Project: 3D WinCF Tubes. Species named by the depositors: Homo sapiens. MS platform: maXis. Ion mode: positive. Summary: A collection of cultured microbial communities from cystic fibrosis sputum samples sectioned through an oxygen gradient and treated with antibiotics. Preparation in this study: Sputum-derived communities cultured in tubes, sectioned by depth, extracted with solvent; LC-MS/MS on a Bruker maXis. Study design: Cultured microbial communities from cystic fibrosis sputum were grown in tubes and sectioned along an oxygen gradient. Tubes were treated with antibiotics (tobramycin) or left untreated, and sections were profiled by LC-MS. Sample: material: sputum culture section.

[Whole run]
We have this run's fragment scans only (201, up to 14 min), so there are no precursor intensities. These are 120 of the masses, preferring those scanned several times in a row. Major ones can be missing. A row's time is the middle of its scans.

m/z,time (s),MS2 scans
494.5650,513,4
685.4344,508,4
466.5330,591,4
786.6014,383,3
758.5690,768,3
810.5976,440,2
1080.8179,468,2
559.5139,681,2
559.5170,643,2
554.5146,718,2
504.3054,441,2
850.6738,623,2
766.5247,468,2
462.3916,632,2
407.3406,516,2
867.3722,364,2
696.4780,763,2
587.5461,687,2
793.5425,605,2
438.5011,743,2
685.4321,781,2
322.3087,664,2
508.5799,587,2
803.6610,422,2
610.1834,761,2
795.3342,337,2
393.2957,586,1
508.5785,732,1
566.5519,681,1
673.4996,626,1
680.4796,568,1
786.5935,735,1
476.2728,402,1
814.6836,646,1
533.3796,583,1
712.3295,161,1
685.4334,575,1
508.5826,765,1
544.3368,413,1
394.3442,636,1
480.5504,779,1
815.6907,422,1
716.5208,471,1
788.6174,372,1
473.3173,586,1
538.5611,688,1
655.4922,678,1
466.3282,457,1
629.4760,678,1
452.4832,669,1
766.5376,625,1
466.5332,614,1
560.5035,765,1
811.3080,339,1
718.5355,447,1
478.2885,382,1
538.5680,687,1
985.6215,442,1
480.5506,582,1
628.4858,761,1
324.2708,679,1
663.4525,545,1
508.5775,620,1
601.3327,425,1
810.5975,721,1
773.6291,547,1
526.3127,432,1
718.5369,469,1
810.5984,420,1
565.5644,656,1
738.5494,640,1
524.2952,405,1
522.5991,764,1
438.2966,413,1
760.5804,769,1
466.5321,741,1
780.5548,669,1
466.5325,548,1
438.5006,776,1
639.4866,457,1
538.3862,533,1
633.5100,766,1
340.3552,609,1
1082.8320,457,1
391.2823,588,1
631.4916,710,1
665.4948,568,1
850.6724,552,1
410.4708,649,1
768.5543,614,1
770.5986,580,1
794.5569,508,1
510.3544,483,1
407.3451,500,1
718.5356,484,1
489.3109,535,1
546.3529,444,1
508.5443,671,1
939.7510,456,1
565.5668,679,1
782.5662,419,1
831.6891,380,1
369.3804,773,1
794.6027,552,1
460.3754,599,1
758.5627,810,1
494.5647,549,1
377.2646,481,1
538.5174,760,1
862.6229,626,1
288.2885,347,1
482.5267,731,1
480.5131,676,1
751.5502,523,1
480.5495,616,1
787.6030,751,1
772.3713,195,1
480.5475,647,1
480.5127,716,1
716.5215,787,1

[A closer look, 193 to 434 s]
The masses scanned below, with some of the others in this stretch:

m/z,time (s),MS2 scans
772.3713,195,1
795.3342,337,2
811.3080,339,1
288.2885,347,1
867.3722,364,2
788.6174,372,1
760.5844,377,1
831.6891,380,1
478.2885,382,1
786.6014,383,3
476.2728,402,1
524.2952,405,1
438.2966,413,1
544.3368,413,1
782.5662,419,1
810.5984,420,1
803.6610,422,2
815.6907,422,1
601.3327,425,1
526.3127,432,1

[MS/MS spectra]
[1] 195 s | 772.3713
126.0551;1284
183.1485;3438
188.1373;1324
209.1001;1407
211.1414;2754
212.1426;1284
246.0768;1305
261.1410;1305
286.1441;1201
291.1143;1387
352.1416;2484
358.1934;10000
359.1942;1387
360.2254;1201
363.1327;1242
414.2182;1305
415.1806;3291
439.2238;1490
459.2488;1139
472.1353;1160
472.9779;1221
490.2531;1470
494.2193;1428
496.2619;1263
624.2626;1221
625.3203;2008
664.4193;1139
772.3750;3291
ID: Ion C33H54N7O14+, likely [M+H]+ of C33H53N7O14; structure open. Estimated probability 0.87. Class: Polypeptides. This scan alone may not settle the call.

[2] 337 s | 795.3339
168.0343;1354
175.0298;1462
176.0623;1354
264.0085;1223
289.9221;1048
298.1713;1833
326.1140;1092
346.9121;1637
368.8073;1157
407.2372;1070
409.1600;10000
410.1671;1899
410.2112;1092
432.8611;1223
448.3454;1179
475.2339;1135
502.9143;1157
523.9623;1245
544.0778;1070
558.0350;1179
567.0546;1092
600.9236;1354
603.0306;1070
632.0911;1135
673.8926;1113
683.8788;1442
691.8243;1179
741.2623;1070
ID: Ion formula probably C44H52NaO12+. This ion alone may not settle the call.

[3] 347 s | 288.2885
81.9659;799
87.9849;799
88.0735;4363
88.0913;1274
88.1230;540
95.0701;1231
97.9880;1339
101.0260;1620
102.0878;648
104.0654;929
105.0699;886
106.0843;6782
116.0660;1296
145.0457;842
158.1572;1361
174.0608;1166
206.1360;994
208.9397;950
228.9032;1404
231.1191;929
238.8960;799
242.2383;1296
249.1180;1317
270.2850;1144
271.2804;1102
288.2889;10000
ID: Ion formula probably C17H38NO2+. Much of the strong signal is not assigned to this ion.

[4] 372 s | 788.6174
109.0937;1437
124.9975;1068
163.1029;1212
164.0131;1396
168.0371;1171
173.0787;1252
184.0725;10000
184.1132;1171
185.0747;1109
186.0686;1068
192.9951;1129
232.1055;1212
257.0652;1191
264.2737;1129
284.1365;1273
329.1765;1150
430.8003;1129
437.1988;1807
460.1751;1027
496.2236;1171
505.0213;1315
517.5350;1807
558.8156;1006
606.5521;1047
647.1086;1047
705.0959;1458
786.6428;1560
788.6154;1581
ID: [M+H]+ of PC 36:1, C44H86NO8P (rule-based lipid annotation).

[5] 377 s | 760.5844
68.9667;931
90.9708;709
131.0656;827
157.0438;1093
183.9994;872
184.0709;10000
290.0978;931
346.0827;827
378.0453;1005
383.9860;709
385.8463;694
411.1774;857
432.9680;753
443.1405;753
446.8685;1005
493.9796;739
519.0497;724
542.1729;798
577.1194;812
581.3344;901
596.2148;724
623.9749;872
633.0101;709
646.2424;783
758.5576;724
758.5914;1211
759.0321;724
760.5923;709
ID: PC 34:1, C42H82NO8P, [M+H]+; phosphatidylcholine by its class-specific fragments. Sum composition; the individual chains are not resolved.

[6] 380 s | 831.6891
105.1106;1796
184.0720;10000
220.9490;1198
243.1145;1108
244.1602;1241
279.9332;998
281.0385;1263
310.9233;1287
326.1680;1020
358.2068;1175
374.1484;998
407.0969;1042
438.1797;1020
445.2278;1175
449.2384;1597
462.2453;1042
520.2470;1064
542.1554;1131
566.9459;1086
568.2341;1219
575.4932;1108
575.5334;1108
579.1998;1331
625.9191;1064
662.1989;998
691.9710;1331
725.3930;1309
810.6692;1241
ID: Ion formula probably C47H96N2O7P+. This scan alone may not settle the call.

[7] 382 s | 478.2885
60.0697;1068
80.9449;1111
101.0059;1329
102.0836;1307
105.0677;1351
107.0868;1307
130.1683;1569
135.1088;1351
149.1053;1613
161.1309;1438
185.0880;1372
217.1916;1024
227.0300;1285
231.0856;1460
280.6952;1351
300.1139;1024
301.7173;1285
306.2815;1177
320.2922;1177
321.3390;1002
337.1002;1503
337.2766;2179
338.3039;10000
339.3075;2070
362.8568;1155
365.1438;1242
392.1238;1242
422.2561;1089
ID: Ion formula probably C23H45NO7P+. This scan alone may not settle the call.

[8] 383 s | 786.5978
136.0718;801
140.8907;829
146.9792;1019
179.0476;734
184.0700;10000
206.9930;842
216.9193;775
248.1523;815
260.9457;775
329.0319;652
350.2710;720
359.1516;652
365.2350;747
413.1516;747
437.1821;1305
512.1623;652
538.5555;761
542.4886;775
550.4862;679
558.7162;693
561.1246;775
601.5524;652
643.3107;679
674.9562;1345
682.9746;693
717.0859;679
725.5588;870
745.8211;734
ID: Ion formula probably C44H85NO8P+.

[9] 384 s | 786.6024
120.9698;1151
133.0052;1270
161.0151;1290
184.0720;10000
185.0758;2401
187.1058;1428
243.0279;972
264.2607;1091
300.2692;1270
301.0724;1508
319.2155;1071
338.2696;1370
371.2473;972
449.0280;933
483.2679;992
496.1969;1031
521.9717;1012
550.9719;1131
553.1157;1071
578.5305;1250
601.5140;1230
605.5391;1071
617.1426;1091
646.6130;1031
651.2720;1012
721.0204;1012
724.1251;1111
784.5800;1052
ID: PC 36:2, C44H84NO8P, [M+H]+; phosphatidylcholine by its class-specific fragments. Only the total of carbons and double bonds is known.

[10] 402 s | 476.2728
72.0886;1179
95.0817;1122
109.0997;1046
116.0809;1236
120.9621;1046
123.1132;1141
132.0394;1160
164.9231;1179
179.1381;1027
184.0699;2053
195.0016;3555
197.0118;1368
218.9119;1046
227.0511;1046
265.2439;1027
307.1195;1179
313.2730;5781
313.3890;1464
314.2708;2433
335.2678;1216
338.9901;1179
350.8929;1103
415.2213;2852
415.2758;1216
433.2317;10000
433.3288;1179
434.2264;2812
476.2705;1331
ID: Mass differences fit C3H6 to 434.2264. A weak lead: LPE 16:0, C21H44NO7P, [M+Na]+. Estimated probability 0.63.

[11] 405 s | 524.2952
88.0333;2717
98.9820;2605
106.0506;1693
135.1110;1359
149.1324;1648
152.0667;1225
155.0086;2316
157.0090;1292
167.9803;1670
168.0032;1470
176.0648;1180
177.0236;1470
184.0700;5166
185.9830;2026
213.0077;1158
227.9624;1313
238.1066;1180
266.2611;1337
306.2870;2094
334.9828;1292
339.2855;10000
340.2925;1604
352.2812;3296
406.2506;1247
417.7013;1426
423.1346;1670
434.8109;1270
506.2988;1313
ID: The ion is C24H47NO9P+. This scan alone may not settle the call.

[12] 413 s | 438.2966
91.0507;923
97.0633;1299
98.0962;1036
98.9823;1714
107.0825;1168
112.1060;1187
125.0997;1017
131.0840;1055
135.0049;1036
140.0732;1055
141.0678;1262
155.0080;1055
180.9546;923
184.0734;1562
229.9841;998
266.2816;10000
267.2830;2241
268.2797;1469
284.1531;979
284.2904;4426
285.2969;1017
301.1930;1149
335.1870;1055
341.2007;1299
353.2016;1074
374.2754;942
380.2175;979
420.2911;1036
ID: A weak lead: LPE O-16:1, C21H44NO6P, [M+H]+.

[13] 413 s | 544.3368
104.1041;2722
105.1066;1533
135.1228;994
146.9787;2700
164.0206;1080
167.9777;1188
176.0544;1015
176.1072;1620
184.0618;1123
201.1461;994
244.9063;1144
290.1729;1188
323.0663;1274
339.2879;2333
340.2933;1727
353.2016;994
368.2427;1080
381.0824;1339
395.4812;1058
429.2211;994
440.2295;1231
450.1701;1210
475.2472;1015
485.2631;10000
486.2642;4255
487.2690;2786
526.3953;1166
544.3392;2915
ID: Mass differences fit C3H9N to 485.2631. Assigned ions: 485.2631 C23H43NaO7P+, 201.1461 C11H21O3+, 176.1072 C11H14NO+. The ion is C26H52NNaO7P+.

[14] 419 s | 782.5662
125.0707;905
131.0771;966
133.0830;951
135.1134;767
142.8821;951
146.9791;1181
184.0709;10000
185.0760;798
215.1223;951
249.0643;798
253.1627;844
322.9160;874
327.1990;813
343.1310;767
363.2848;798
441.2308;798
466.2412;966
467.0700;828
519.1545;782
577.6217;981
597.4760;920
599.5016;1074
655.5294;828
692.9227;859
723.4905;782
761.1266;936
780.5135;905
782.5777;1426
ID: Ion formula probably C44H81NO8P+. Estimated probability 0.74. Class: Glycerophospholipids.

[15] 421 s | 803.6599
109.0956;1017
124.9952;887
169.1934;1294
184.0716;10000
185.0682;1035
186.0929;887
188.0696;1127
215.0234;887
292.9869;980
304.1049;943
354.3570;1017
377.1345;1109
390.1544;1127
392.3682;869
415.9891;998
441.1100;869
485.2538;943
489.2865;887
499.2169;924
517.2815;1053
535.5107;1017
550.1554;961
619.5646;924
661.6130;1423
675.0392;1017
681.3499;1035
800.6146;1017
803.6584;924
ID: A weak lead: SM 40:0;O4, C45H93N2O8P, [M+H-H2O]+. This scan alone may not settle the call. Estimated probability 0.69.

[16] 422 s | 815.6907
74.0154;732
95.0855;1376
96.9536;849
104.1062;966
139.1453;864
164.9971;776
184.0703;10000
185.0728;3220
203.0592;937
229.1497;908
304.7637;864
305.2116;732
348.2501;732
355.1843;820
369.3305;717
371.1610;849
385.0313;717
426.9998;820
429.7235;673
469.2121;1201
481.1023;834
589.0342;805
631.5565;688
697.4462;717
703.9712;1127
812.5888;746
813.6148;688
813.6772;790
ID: Small ions: 104.1062 C5H14NO+, 95.0855 C7H11+.

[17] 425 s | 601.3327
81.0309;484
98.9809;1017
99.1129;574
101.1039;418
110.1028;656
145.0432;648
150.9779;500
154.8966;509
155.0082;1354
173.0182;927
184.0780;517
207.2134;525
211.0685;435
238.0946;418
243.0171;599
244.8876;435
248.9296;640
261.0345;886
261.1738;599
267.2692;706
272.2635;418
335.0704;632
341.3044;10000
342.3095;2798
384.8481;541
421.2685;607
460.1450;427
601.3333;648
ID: Likely the lipid LPI 18:0 (C27H53O12P, [M+H]+). Estimated probability 0.74.

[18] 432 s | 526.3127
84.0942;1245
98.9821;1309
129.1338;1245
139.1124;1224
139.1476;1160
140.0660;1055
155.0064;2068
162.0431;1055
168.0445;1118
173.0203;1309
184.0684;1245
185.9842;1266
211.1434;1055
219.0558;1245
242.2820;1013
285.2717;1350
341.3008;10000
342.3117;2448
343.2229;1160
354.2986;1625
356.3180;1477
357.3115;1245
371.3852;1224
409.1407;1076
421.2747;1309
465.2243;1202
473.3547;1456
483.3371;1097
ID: A weak lead: LPS 18:0, C24H48NO9P, [M+H]+. Estimated probability 0.57.

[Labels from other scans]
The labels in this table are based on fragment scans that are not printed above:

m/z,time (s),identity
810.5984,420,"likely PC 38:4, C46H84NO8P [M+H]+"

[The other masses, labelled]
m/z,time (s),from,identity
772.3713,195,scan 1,probably C33H53N7O14 [M+H]+
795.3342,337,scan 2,tentatively C44H52NaO12+
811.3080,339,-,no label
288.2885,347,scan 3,tentatively C17H38NO2+ (the spectrum may be mixed)
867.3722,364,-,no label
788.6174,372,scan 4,"PC 36:1, C44H86NO8P [M+H]+"
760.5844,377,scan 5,"PC 34:1, C42H82NO8P [M+H]+"
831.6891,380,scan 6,tentatively C47H96N2O7P+
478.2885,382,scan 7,tentatively C23H45NO7P+
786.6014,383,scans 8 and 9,"PC 36:2, C44H84NO8P [M+H]+"
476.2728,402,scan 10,"tentatively LPE 16:0, C21H44NO7P [M+Na]+"
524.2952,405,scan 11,probably C24H47NO9P+
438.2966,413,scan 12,"tentatively LPE O-16:1, C21H44NO6P [M+H]+"
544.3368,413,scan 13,probably C26H52NNaO7P+
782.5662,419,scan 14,tentatively C44H81NO8P+
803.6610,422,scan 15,"tentatively SM 40:0;O4, C45H93N2O8P [M+H-H2O]+"
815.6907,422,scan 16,no label
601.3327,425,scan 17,"likely LPI 18:0, C27H53O12P [M+H]+"
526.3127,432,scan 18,"tentatively LPS 18:0, C24H48NO9P [M+H]+"